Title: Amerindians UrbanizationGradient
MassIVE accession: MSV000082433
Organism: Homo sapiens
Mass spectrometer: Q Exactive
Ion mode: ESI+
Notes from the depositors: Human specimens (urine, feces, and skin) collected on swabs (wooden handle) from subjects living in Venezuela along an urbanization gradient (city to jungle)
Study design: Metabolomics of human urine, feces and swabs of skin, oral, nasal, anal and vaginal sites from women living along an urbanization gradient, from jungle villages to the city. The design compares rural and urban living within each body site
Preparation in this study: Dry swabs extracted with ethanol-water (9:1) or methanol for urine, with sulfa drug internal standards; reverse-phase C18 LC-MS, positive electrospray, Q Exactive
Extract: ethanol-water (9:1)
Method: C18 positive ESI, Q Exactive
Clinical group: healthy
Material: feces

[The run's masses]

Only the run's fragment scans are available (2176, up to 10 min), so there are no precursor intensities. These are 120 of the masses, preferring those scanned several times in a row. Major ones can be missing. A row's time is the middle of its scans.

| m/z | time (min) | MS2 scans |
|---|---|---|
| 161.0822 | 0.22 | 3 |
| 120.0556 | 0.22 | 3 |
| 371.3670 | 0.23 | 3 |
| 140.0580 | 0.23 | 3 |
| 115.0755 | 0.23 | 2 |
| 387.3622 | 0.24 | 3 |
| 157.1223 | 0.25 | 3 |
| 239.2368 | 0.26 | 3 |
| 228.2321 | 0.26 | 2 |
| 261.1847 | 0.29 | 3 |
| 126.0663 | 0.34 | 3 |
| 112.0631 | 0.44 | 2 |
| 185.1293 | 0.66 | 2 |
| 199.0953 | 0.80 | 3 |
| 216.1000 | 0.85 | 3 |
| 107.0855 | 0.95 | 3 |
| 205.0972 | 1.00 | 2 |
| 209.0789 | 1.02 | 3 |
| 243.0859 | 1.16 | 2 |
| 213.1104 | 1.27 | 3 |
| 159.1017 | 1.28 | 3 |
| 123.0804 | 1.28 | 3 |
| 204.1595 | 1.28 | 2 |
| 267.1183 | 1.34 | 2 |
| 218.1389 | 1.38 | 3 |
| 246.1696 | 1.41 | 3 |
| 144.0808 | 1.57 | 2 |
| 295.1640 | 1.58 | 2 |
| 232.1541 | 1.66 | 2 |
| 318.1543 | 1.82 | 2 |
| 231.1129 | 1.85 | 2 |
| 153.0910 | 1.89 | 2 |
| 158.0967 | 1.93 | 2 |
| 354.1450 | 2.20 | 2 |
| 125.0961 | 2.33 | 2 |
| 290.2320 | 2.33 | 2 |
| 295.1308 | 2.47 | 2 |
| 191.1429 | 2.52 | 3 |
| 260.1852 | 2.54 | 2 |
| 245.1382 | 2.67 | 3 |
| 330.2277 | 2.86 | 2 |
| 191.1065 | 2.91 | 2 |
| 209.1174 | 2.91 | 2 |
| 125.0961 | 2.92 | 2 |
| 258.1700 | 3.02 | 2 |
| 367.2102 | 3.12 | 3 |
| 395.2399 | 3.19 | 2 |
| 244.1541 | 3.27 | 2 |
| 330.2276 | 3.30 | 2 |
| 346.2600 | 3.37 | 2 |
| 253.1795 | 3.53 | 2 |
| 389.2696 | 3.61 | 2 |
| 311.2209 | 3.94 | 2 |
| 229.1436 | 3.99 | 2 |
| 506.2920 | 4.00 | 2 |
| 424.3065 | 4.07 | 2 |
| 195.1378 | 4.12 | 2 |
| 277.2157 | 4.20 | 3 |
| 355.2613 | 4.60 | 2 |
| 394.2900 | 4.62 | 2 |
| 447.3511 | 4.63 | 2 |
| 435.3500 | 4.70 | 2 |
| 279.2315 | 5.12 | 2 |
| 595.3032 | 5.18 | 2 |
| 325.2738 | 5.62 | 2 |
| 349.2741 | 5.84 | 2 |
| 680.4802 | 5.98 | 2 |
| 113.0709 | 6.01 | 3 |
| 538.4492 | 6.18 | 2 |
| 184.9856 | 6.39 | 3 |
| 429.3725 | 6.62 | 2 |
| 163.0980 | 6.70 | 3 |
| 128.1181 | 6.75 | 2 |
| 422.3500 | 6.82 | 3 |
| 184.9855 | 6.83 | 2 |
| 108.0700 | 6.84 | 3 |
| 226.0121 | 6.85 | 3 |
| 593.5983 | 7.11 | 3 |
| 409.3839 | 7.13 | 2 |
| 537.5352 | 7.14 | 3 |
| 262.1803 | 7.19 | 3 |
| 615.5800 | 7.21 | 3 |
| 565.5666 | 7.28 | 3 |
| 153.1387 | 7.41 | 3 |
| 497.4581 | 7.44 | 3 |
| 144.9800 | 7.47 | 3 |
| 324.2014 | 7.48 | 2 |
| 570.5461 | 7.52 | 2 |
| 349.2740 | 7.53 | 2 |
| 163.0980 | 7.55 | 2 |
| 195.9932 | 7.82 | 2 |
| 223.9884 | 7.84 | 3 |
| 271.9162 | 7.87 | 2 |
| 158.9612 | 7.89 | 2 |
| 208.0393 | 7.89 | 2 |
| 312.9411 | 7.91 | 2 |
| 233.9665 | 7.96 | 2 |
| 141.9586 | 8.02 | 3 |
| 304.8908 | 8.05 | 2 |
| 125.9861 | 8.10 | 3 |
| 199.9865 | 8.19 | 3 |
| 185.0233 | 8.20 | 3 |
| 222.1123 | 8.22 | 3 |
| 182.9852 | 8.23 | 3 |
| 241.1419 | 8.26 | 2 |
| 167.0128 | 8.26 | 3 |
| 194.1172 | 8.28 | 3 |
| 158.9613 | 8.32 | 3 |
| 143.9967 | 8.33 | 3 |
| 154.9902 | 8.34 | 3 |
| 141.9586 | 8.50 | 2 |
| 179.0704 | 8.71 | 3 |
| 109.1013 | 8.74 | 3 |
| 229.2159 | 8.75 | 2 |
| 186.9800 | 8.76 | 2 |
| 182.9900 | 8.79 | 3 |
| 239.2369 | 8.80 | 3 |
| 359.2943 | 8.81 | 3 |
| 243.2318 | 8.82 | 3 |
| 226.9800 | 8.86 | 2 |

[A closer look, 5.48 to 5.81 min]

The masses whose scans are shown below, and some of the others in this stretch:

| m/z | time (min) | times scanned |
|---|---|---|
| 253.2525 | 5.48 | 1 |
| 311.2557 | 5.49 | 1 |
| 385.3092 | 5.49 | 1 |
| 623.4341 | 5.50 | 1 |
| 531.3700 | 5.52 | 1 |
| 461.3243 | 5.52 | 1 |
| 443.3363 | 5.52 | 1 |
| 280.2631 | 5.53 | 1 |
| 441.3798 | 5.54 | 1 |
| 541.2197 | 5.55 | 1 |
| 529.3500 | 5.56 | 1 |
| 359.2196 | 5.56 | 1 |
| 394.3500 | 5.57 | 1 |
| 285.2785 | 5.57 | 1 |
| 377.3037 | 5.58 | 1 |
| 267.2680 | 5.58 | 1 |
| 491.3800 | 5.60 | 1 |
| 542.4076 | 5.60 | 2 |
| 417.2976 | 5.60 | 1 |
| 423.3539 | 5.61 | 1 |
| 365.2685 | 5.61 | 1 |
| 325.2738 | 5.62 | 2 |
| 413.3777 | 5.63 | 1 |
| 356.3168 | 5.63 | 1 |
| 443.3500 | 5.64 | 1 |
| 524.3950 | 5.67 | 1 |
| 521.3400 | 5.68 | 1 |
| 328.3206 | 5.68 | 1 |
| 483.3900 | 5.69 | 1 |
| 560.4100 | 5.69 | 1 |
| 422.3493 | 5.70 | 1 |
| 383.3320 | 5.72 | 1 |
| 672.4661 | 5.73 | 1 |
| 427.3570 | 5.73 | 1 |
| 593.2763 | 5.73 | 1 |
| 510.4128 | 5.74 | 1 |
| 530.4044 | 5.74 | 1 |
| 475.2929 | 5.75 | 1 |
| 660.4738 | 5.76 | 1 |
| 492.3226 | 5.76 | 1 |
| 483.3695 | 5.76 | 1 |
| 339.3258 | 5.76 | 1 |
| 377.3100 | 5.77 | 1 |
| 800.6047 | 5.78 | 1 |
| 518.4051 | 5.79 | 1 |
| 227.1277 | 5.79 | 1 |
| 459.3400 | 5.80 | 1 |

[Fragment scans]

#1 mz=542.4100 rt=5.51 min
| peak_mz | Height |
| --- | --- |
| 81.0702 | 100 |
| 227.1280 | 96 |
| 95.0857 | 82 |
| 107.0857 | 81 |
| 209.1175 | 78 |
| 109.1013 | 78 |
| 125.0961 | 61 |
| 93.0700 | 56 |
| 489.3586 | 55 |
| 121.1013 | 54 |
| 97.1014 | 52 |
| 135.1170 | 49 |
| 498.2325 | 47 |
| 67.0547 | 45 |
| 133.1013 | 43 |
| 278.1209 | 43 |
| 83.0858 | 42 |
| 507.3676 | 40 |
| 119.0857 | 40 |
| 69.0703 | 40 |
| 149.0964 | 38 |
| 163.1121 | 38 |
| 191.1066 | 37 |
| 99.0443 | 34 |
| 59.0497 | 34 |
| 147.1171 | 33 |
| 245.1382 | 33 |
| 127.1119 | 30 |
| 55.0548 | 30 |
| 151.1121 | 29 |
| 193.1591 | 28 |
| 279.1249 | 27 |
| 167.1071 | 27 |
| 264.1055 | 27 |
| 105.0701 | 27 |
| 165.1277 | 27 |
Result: By mass alone: 147.1171 C11H15+, 119.0857 C9H11+, 109.1013 C8H13+, 107.0857 C8H11+, 105.0701 C8H9+, 97.1014 C7H13+, 95.0857 C7H11+, 93.0700 C7H9+, 83.0858 C6H11+, 81.0702 C6H9+, 69.0703 C5H9+, 67.0547 C5H7+, 59.0497 C3H7O+, 55.0548 C4H7+. Formula: undetermined. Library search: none.

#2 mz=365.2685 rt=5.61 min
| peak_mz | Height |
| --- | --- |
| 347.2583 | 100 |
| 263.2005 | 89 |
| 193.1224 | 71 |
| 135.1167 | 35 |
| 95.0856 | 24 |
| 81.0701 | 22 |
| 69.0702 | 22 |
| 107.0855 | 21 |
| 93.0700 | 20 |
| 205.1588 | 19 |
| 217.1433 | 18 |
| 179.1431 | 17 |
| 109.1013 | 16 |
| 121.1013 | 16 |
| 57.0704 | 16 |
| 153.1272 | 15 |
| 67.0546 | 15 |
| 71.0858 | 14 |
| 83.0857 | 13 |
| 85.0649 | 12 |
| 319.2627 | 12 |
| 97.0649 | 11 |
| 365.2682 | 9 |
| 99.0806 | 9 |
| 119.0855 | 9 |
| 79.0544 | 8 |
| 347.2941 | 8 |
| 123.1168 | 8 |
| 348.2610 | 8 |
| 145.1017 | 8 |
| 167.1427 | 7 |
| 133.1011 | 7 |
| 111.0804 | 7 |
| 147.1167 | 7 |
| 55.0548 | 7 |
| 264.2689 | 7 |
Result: Likely formula C22H36O4 ([M+H]+, ion C22H37O4+). (p = 0.76).
Annotated peaks: 365.2682 C22H37O4+ precursor | 347.2583 C22H35O3+ loss of H2O | 319.2627 C21H35O2+ loss of CH2O2 | 263.2005 C17H27O2+ | 217.1433 C11H21O4+ | 205.1588 C14H21O+ | 193.1224 C12H17O2+ | 179.1431 C12H19O+ | 167.1427 C11H19O+ | 153.1272 C10H17O+ | 147.1167 C11H15+ | 145.1017 C11H13+ | 123.1168 C9H15+ | 119.0855 C9H11+ | 111.0804 C7H11O+ | 109.1013 C8H13+ | 107.0855 C8H11+ | 99.0806 C6H11O+ | 97.0649 C6H9O+ | 95.0856 C7H11+ | 93.0700 C7H9+ | 85.0649 C5H9O+ | 83.0857 C6H11+ | 81.0701 C6H9+ | 79.0544 C6H7+ | 71.0858 C5H11+ | 69.0702 C5H9+ | 67.0546 C5H7+ | 57.0704 C4H9+ | 55.0548 C4H7+

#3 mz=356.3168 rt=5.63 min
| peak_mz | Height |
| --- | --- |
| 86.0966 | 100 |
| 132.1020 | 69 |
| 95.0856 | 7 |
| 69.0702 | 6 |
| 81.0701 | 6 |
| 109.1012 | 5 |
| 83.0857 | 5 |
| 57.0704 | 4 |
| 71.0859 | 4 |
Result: [M+H]+ of C21H41NO3; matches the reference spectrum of C(CCCC)CCCCCCCCCC(=O)NC(CC(C)C)C(=O)O. Chain isomers are possible.
Annotated peaks: 132.1020 C6H14NO2+ | 109.1012 C8H13+ | 95.0856 C7H11+ | 86.0966 C5H12N+ | 83.0857 C6H11+ | 81.0701 C6H9+ | 71.0859 C5H11+ | 69.0702 C5H9+ | 57.0704 C4H9+

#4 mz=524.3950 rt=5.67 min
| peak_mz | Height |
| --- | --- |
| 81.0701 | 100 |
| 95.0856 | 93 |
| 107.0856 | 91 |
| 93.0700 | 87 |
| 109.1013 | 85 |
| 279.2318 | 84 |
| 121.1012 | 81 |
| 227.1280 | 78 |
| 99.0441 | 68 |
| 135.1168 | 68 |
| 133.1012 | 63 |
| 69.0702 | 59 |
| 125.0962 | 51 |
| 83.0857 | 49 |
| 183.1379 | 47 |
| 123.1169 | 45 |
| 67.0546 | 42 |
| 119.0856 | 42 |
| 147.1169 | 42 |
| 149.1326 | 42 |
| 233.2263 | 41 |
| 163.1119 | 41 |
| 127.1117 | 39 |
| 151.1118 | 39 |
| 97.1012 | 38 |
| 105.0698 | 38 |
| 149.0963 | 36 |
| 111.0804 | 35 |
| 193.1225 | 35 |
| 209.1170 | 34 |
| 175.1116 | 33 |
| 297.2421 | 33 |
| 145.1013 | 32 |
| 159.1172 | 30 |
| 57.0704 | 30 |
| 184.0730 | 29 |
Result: Ion formula probably C30H54NO6+. (p = 0.66).
Annotated peaks: 297.2421 C18H33O3+ | 279.2318 C18H31O2+ | 233.2263 C17H29+ | 227.1280 C12H19O4+ | 209.1170 C12H17O3+ | 193.1225 C12H17O2+ | 183.1379 C11H19O2+ | 175.1116 C12H15O+ | 163.1119 C11H15O+ | 159.1172 C12H15+ | 151.1118 C10H15O+ | 149.1326 C11H17+ | 149.0963 C10H13O+ | 147.1169 C11H15+ | 145.1013 C11H13+ | 127.1117 C8H15O+ | 123.1169 C9H15+ | 119.0856 C9H11+ | 111.0804 C7H11O+ | 109.1013 C8H13+ | 107.0856 C8H11+ | 105.0698 C8H9+ | 99.0441 C5H7O2+ | 97.1012 C7H13+ | 95.0856 C7H11+ | 93.0700 C7H9+ | 83.0857 C6H11+ | 81.0701 C6H9+ | 69.0702 C5H9+ | 67.0546 C5H7+ | 57.0704 C4H9+

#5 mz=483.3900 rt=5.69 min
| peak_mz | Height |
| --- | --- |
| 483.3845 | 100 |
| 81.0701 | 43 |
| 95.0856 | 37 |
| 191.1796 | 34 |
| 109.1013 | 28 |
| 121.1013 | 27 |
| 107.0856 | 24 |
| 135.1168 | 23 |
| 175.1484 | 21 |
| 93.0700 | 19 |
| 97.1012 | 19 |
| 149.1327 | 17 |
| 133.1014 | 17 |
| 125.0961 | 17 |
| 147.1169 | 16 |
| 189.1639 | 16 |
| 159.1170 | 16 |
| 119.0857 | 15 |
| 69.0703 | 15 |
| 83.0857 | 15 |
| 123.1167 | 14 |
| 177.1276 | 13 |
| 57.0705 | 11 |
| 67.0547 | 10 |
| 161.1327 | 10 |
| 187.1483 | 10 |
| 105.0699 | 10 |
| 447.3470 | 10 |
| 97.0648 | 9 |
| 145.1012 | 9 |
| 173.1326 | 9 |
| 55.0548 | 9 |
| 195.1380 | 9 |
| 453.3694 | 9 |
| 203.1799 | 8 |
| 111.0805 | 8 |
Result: By mass alone: 173.1326 C13H17+, 161.1327 C12H17+, 159.1170 C12H15+, 149.1327 C11H17+, 147.1169 C11H15+, 145.1012 C11H13+, 123.1167 C9H15+, 119.0857 C9H11+, 109.1013 C8H13+, 107.0856 C8H11+, 105.0699 C8H9+, 97.1012 C7H13+, 95.0856 C7H11+, 93.0700 C7H9+, 83.0857 C6H11+, 81.0701 C6H9+, 69.0703 C5H9+, 67.0547 C5H7+, 57.0705 C4H9+, 55.0548 C4H7+. Ranked ion formulas (unconfirmed): C26H51N4O4+ 0.17. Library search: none.

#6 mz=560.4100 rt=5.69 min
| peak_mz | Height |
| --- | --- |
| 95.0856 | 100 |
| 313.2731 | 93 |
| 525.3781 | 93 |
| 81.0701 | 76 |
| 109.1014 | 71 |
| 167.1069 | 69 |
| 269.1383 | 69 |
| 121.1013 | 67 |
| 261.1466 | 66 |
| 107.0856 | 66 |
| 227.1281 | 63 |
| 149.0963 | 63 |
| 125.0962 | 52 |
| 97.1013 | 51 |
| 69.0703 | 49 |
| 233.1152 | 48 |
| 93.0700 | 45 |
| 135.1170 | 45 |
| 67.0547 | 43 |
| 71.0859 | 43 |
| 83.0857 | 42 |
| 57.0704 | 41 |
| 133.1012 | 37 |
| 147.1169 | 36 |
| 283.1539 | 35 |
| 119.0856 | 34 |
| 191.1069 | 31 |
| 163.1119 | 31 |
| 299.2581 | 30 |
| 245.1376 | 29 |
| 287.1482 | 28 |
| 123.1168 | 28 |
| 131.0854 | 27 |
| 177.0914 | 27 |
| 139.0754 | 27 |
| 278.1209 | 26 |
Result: By mass alone: 147.1169 C11H15+, 131.0854 C10H11+, 123.1168 C9H15+, 119.0856 C9H11+, 109.1014 C8H13+, 107.0856 C8H11+, 97.1013 C7H13+, 95.0856 C7H11+, 93.0700 C7H9+, 83.0857 C6H11+, 81.0701 C6H9+, 71.0859 C5H11+, 69.0703 C5H9+, 67.0547 C5H7+, 57.0704 C4H9+. Formula: undetermined. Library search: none.

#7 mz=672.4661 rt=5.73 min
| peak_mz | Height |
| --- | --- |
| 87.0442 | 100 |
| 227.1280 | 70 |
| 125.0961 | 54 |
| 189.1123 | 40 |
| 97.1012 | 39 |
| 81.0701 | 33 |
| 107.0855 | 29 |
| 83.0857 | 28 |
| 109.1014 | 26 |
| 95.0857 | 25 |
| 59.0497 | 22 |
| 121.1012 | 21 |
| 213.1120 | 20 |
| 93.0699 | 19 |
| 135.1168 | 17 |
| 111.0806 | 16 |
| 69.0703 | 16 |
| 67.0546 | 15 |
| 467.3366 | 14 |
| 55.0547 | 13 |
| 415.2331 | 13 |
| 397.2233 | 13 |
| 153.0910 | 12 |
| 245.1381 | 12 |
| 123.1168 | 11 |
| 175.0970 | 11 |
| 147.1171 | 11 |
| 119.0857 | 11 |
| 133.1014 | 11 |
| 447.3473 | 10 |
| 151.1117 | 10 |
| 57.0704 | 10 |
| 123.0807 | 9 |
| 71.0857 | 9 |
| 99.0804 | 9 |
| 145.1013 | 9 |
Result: Ion formula probably C36H66NO10+.
Annotated peaks: 467.3366 C27H47O6+ | 447.3473 C28H47O4+ | 415.2331 C21H35O8+ | 397.2233 C21H33O7+ | 245.1381 C12H21O5+ | 227.1280 C12H19O4+ | 213.1120 C11H17O4+ | 189.1123 C9H17O4+ | 175.0970 C8H15O4+ | 153.0910 C9H13O2+ | 151.1117 C10H15O+ | 147.1171 C11H15+ | 145.1013 C11H13+ | 123.1168 C9H15+ | 123.0807 C8H11O+ | 119.0857 C9H11+ | 111.0806 C7H11O+ | 109.1014 C8H13+ | 107.0855 C8H11+ | 99.0804 C6H11O+ | 97.1012 C7H13+ | 95.0857 C7H11+ | 93.0699 C7H9+ | 87.0442 C4H7O2+ | 83.0857 C6H11+ | 81.0701 C6H9+ | 71.0857 C5H11+ | 69.0703 C5H9+ | 67.0546 C5H7+ | 59.0497 C3H7O+ | 57.0704 C4H9+ | 55.0547 C4H7+

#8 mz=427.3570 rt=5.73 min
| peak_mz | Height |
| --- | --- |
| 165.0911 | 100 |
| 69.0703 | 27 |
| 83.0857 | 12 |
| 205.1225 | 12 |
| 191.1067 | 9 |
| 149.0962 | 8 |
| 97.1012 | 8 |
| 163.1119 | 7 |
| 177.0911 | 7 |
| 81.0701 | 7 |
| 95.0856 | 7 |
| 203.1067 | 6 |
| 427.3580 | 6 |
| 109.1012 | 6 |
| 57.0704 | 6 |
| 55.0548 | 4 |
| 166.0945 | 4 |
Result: Tentatively CC(C)=CCCC(C)=CCCC(C)CCCC1(C)CCc2c(C)c(O)c(C)c(C)c2O1 or a related isomer (C29H46O2, [M+H]+). (p = 0.52).
Possible structures for C29H46O2 [M+H]+ (probability): CC(C)=CCCC(C)=CCCC(C)CCCC1(C)CCc2c(C)c(O)c(C)c(C)c2O1 (48%) | not listed (52%)
Annotated peaks: 427.3580 C29H47O2+ precursor | 205.1225 C13H17O2+ | 203.1067 C13H15O2+ | 191.1067 C12H15O2+ | 177.0911 C11H13O2+ | 165.0911 C10H13O2+ | 163.1119 C11H15O+ | 149.0962 C10H13O+ | 109.1012 C8H13+ | 97.1012 C7H13+ | 95.0856 C7H11+ | 83.0857 C6H11+ | 81.0701 C6H9+ | 69.0703 C5H9+ | 57.0704 C4H9+ | 55.0548 C4H7+

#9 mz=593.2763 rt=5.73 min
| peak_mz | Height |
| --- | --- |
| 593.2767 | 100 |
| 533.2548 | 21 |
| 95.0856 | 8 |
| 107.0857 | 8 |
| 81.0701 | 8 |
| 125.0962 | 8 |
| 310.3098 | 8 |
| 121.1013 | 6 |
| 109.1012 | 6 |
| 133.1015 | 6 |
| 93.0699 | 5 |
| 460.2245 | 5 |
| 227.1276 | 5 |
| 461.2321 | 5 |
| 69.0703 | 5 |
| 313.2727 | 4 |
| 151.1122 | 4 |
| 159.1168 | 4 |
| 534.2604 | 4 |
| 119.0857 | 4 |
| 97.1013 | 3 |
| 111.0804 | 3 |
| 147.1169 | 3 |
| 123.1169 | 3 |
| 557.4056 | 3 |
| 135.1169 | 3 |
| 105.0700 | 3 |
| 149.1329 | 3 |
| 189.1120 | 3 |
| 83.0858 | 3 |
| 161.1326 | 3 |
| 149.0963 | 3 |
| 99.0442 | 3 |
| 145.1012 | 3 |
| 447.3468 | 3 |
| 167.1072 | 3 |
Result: Precursor loses C2H4O2 to 533.2548, C5H8O4 to 461.2321. By mass alone: 161.1326 C12H17+, 159.1168 C12H15+, 149.1329 C11H17+, 147.1169 C11H15+, 145.1012 C11H13+, 123.1169 C9H15+, 119.0857 C9H11+, 109.1012 C8H13+, 107.0857 C8H11+, 105.0700 C8H9+, 97.1013 C7H13+, 95.0856 C7H11+, 93.0699 C7H9+, 83.0858 C6H11+, 81.0701 C6H9+, 69.0703 C5H9+. Ranked ion formulas (unconfirmed): C34H41O9+ 0.26. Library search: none.

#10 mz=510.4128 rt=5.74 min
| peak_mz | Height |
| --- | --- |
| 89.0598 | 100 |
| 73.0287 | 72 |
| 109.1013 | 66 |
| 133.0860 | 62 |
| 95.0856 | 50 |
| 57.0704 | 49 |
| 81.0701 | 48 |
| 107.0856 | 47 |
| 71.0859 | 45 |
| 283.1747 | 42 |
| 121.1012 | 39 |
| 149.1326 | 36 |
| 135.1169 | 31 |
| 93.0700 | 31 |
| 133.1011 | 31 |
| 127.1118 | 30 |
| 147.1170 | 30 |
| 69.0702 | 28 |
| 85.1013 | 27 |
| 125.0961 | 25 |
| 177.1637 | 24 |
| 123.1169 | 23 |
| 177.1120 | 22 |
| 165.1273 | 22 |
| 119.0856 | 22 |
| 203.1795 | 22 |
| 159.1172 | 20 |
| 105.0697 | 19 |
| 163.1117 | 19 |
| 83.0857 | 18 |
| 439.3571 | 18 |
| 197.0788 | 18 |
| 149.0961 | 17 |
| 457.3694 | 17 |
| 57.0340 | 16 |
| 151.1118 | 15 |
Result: Likely formula C30H52O5 ([M+NH4]+, ion C30H56NO5+). A better scan would help confirm this. (p = 0.71).
Annotated peaks: 457.3694 C30H49O3+ loss of 2 H2O + NH3 | 439.3571 C30H47O2+ | 203.1795 C15H23+ | 177.1637 C13H21+ | 165.1273 C11H17O+ | 163.1117 C11H15O+ | 159.1172 C12H15+ | 151.1118 C10H15O+ | 149.1326 C11H17+ | 149.0961 C10H13O+ | 147.1170 C11H15+ | 127.1118 C8H15O+ | 123.1169 C9H15+ | 119.0856 C9H11+ | 109.1013 C8H13+ | 107.0856 C8H11+ | 105.0697 C8H9+ | 95.0856 C7H11+ | 93.0700 C7H9+ | 85.1013 C6H13+ | 83.0857 C6H11+ | 81.0701 C6H9+ | 73.0287 C3H5O2+ | 71.0859 C5H11+ | 69.0702 C5H9+ | 57.0704 C4H9+ | 57.0340 C3H5O+

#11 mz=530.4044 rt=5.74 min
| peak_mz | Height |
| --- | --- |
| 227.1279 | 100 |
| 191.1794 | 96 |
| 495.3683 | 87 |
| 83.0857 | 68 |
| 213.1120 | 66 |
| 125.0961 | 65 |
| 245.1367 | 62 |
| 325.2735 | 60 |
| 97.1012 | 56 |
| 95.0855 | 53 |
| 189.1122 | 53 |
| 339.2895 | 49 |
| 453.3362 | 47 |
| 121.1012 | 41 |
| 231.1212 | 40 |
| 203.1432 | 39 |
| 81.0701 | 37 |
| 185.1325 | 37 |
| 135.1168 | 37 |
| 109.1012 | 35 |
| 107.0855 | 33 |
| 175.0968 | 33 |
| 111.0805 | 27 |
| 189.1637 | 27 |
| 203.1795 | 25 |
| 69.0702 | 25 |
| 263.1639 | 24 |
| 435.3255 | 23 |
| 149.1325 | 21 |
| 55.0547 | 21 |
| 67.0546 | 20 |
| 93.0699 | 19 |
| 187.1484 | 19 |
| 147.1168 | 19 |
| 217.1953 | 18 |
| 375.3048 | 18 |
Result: Likely formula C29H52O7 ([M+NH4]+, ion C29H56NO7+). A better scan would help confirm this. (p = 0.86).
Annotated peaks: 495.3683 C29H51O6+ loss of H2O + NH3 | 339.2895 C21H39O3+ | 325.2735 C20H37O3+ | 263.1639 C16H23O3+ | 227.1279 C12H19O4+ | 217.1953 C16H25+ | 213.1120 C11H17O4+ | 203.1795 C15H23+ | 203.1432 C14H19O+ | 191.1794 C14H23+ | 189.1637 C14H21+ | 189.1122 C9H17O4+ | 187.1484 C14H19+ | 185.1325 C14H17+ | 175.0968 C8H15O4+ | 149.1325 C11H17+ | 147.1168 C11H15+ | 111.0805 C7H11O+ | 109.1012 C8H13+ | 107.0855 C8H11+ | 97.1012 C7H13+ | 95.0855 C7H11+ | 93.0699 C7H9+ | 83.0857 C6H11+ | 81.0701 C6H9+ | 69.0702 C5H9+ | 67.0546 C5H7+ | 55.0547 C4H7+

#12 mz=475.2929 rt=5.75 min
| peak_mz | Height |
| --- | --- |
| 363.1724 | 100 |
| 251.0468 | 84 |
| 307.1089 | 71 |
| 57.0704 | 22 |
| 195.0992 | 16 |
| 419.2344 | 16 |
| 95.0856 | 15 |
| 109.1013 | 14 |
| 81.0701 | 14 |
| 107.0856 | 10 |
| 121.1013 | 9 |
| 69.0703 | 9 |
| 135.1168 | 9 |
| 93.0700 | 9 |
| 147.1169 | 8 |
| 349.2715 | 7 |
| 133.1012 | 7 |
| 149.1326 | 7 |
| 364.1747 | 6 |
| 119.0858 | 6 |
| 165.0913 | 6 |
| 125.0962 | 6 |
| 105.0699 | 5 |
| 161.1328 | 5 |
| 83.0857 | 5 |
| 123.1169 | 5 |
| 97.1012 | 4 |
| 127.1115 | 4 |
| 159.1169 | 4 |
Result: Ion formula probably C25H39N4O5+. The call may need more than this one scan. Much of the strong signal is not assigned to this ion.

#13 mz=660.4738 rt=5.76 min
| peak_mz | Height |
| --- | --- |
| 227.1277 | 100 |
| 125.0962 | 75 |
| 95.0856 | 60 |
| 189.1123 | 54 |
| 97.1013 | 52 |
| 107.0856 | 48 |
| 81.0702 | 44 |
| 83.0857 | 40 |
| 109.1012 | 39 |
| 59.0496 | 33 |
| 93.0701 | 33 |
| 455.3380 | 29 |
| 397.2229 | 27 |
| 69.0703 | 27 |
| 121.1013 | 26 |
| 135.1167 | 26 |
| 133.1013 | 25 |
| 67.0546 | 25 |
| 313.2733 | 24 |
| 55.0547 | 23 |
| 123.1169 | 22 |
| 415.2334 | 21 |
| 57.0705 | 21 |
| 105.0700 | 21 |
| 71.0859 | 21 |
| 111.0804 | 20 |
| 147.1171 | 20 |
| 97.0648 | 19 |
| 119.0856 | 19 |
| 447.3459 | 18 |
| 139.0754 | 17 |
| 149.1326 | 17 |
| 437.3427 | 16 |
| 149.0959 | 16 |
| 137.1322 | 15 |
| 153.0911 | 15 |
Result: By mass alone: 149.1326 C11H17+, 147.1171 C11H15+, 137.1322 C10H17+, 123.1169 C9H15+, 119.0856 C9H11+, 109.1012 C8H13+, 107.0856 C8H11+, 105.0700 C8H9+, 97.1013 C7H13+, 95.0856 C7H11+, 93.0701 C7H9+, 83.0857 C6H11+, 81.0702 C6H9+, 71.0859 C5H11+, 69.0703 C5H9+, 67.0546 C5H7+, 59.0496 C3H7O+, 57.0705 C4H9+, 55.0547 C4H7+. Ranked ion formulas (unconfirmed): C39H67NO5P+ 0.13. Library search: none.

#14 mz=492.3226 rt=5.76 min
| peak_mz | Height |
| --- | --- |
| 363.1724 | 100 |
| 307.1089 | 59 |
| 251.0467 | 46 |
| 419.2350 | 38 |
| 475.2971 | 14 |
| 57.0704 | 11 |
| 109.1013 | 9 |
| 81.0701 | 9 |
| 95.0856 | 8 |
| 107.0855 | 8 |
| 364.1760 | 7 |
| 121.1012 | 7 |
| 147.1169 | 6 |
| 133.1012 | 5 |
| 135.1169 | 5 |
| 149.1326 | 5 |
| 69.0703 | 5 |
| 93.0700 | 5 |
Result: Tentatively bis(2,4-ditert-butylphenyl) hydrogen phosphate, CC(C)(C)c1ccc(OP(=O)(O)Oc2ccc(C(C)(C)C)cc2C(C)(C)C)c(C(C)(C)C)c1 (C28H43O4P, [M+NH4]+). (p = 0.61). Class: Organic phosphoric acids and derivatives.
Possible structures for C28H43O4P [M+NH4]+ (probability): bis(2,4-ditert-butylphenyl) hydrogen phosphate, CC(C)(C)c1ccc(OP(=O)(O)Oc2ccc(C(C)(C)C)cc2C(C)(C)C)c(C(C)(C)C)c1 (61%) | bis(2,6-ditert-butylphenyl) hydrogen phosphate, CC(C)(C)c1cccc(C(C)(C)C)c1OP(=O)(O)Oc1c(C(C)(C)C)cccc1C(C)(C)C (4%) | bis(3,5-ditert-butylphenyl) hydrogen phosphate, CC(C)(C)c1cc(OP(=O)(O)Oc2cc(C(C)(C)C)cc(C(C)(C)C)c2)cc(C(C)(C)C)c1 (3%) | not listed (32%)
Annotated peaks: 475.2971 C28H44O4P+ loss of NH3 | 419.2350 C24H36O4P+ loss of C4H11N | 363.1724 C20H28O4P+ | 307.1089 C16H20O4P+ | 251.0467 C12H12O4P+ | 149.1326 C11H17+ | 147.1169 C11H15+ | 109.1013 C8H13+ | 107.0855 C8H11+ | 95.0856 C7H11+ | 93.0700 C7H9+ | 81.0701 C6H9+ | 69.0703 C5H9+ | 57.0704 C4H9+

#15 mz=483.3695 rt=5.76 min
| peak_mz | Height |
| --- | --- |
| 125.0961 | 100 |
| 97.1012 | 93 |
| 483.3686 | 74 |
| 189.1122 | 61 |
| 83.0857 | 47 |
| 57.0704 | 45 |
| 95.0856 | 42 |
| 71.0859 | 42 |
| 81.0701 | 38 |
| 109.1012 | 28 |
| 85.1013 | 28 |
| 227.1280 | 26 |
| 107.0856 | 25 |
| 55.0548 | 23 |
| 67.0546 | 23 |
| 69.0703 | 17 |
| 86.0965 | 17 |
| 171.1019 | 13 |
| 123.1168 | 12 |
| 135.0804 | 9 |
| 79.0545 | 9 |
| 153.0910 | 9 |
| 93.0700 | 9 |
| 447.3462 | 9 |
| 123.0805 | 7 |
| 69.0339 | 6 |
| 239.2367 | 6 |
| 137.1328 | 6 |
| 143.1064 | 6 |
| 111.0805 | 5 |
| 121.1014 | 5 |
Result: By mass alone: 137.1328 C10H17+, 123.1168 C9H15+, 109.1012 C8H13+, 107.0856 C8H11+, 97.1012 C7H13+, 95.0856 C7H11+, 93.0700 C7H9+, 86.0965 C5H12N+, 85.1013 C6H13+, 83.0857 C6H11+, 81.0701 C6H9+, 79.0545 C6H7+, 71.0859 C5H11+, 69.0703 C5H9+, 67.0546 C5H7+, 57.0704 C4H9+, 55.0548 C4H7+. Formula: undetermined. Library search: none.

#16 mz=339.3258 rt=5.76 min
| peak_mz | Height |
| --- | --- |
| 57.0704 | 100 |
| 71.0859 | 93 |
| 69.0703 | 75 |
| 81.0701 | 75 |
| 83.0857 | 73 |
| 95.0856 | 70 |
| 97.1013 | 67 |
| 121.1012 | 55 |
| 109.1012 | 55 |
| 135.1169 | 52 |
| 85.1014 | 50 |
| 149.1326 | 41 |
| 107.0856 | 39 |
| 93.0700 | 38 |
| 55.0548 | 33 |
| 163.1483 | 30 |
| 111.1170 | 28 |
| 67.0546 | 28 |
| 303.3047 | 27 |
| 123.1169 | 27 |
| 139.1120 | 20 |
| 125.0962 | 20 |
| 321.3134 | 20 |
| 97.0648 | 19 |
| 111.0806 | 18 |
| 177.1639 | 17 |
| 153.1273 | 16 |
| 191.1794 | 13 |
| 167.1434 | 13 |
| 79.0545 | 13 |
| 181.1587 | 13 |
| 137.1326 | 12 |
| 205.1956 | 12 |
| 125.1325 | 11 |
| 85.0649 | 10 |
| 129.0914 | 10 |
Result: Likely formula C22H44O3 ([M+H-H2O]+, ion C22H43O2+). (p = 0.83). Class: Fatty Acyls.
Annotated peaks: 321.3134 C22H41O+ loss of H2O | 303.3047 C22H39+ loss of 2 H2O | 181.1587 C12H21O+ | 177.1639 C13H21+ | 167.1434 C11H19O+ | 163.1483 C12H19+ | 153.1273 C10H17O+ | 149.1326 C11H17+ | 139.1120 C9H15O+ | 137.1326 C10H17+ | 129.0914 C7H13O2+ | 125.1325 C9H17+ | 123.1169 C9H15+ | 111.1170 C8H15+ | 111.0806 C7H11O+ | 109.1012 C8H13+ | 107.0856 C8H11+ | 97.1013 C7H13+ | 97.0648 C6H9O+ | 95.0856 C7H11+ | 93.0700 C7H9+ | 85.1014 C6H13+ | 85.0649 C5H9O+ | 83.0857 C6H11+ | 81.0701 C6H9+ | 79.0545 C6H7+ | 71.0859 C5H11+ | 69.0703 C5H9+ | 67.0546 C5H7+ | 57.0704 C4H9+ | 55.0548 C4H7+

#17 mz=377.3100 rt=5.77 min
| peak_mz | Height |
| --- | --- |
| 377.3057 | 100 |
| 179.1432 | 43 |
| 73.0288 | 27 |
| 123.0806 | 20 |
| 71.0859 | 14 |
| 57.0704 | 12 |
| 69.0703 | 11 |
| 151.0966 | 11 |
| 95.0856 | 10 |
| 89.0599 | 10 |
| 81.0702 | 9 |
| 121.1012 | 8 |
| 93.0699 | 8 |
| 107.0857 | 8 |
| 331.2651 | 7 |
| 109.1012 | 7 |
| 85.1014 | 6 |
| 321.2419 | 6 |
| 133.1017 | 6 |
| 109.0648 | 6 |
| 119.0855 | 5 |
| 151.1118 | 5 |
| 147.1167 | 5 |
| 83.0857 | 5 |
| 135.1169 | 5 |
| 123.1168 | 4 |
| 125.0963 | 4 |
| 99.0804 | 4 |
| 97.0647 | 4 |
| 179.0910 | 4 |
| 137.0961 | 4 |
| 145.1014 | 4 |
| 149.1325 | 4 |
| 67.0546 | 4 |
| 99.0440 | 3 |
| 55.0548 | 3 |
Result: By mass alone: 149.1325 C11H17+, 147.1167 C11H15+, 145.1014 C11H13+, 123.1168 C9H15+, 119.0855 C9H11+, 109.1012 C8H13+, 107.0857 C8H11+, 95.0856 C7H11+, 93.0699 C7H9+, 89.0599 C4H9O2+, 85.1014 C6H13+, 83.0857 C6H11+, 81.0702 C6H9+, 73.0288 C3H5O2+, 71.0859 C5H11+, 69.0703 C5H9+, 67.0546 C5H7+, 57.0704 C4H9+, 55.0548 C4H7+. Ranked ion formulas (unconfirmed): C21H45O3S+ 0.23. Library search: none.

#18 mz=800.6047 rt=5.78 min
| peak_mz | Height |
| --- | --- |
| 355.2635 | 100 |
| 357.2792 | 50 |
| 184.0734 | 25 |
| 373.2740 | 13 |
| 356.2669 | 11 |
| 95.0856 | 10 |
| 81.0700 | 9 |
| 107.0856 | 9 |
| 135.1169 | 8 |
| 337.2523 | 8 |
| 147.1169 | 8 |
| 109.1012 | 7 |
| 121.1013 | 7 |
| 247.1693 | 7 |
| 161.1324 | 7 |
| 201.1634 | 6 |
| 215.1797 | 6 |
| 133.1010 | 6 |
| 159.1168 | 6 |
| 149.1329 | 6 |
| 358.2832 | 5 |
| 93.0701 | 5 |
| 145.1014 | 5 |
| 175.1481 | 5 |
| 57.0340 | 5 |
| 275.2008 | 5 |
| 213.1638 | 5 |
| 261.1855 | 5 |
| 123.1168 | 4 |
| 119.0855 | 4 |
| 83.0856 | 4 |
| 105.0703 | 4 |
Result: Tentatively CC(CCC(=O)O)C1CCC2C3C(O)CC4CC(OC(=O)CCC(C)C5CCC6C7C(O)CC8CC(O)CCC8(C)C7CC(O)C56C)CCC4(C)C3CCC12C or a related isomer (C48H78O8, [M+NH4]+). (p = 0.51). Class: Steroids and steroid derivatives.
Possible structures for C48H78O8 [M+NH4]+ (probability): CC(CCC(=O)O)C1CCC2C3C(O)CC4CC(OC(=O)CCC(C)C5CCC6C7C(O)CC8CC(O)CCC8(C)C7CC(O)C56C)CCC4(C)C3CCC12C (20%) | CC(CCC(=O)OC1CCC2(C)C(C1)CC(O)C1C2CC(O)C2(C)C(C(C)CCC(=O)O)CCC12)C1CCC2C3C(O)CC4CC(O)CCC4(C)C3CCC12C (11%) | CC(CCC(=O)OC1CCC2(C)C(C1)CC(O)C1C2CC(O)C2(C)C(C(C)CCC(=O)O)CCC12)C1CCC2C3CCC4CC(O)CCC4(C)C3CC(O)C12C (5%) | not listed (64%)
Annotated peaks: 373.2740 C24H37O3+ | 357.2792 C24H37O2+ | 355.2635 C24H35O2+ | 337.2523 C24H33O+ | 275.2008 C18H27O2+ | 261.1855 C17H25O2+ | 247.1693 C16H23O2+ | 215.1797 C16H23+ | 213.1638 C16H21+ | 201.1634 C15H21+ | 175.1481 C13H19+ | 161.1324 C12H17+ | 159.1168 C12H15+ | 149.1329 C11H17+ | 147.1169 C11H15+ | 145.1014 C11H13+ | 123.1168 C9H15+ | 119.0855 C9H11+ | 109.1012 C8H13+ | 107.0856 C8H11+ | 105.0703 C8H9+ | 95.0856 C7H11+ | 93.0701 C7H9+ | 83.0856 C6H11+ | 81.0700 C6H9+ | 57.0340 C3H5O+

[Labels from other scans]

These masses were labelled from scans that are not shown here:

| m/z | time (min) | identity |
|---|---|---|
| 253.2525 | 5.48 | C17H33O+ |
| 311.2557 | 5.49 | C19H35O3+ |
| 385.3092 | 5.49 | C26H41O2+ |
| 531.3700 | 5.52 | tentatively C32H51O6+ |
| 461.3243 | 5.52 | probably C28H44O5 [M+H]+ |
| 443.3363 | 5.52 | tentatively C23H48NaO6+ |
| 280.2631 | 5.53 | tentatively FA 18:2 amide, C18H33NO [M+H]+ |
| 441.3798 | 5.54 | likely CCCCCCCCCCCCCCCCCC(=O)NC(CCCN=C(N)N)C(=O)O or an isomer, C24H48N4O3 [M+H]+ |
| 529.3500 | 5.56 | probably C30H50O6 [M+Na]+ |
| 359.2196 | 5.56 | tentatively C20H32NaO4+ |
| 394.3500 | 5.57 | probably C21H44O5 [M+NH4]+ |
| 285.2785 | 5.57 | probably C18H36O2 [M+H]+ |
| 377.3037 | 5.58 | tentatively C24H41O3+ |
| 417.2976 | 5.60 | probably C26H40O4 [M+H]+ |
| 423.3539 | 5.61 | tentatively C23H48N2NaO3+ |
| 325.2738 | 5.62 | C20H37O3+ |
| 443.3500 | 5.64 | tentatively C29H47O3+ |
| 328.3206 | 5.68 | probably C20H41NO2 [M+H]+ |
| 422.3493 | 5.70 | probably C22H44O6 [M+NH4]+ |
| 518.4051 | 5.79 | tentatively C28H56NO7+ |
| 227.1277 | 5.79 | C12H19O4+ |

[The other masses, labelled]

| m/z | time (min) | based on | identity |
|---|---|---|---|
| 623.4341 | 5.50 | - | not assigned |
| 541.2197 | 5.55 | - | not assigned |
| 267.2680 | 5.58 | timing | probably [M+H-H2O]+ of the molecule that gives 285.2785 (C18H36O2) |
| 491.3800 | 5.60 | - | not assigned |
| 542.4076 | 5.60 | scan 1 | not assigned |
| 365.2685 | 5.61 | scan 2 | probably C22H36O4 [M+H]+ |
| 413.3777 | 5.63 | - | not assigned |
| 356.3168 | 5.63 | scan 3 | putatively CCCCCCCCCCCCCCC(=O)NC(CC(C)C)C(=O)O or an isomer, C21H41NO3 [M+H]+ |
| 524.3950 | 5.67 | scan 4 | tentatively C30H54NO6+ |
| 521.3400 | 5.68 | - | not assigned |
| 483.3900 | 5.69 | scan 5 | not assigned |
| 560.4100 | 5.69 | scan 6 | not assigned |
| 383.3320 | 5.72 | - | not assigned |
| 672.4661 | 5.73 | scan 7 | tentatively C36H66NO10+ |
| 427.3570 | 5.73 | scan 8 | tentatively CC(C)=CCCC(C)=CCCC(C)CCCC1(C)CCc2c(C)c(O)c(C)c(C)c2O1 or an isomer, C29H46O2 [M+H]+ |
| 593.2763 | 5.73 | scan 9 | not assigned |
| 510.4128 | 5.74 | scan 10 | probably C30H52O5 [M+NH4]+ |
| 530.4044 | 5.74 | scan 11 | probably C29H52O7 [M+NH4]+ |
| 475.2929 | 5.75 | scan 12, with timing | tentatively C25H39N4O5+ (the spectrum may be mixed), though it may just be [M+H]+ of the molecule that gives 492.3226 (C28H43O4P), usually a lab contaminant |
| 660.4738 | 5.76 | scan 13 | not assigned |
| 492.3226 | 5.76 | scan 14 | tentatively bis(2,4-ditert-butylphenyl) hydrogen phosphate, C28H43O4P [M+NH4]+, usually a lab contaminant |
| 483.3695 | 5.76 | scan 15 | not assigned |
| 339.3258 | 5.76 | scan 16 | probably C22H44O3 [M+H-H2O]+ |
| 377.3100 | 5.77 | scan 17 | not assigned |
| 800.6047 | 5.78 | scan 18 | tentatively CC(CCC(=O)O)C1CCC2C3C(O)CC4CC(OC(=O)CCC(C)C5CCC6C7C(O)CC8CC(O)CCC8(C)C7CC(O)C56C)CCC4(C)C3CCC12C or an isomer, C48H78O8 [M+NH4]+ |
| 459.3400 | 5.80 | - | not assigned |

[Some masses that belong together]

- At 5.57 min, 2 masses probably come from one molecule, C18H36O2: 285.2785 [M+H]+ and 267.2680 [M+H-H2O]+.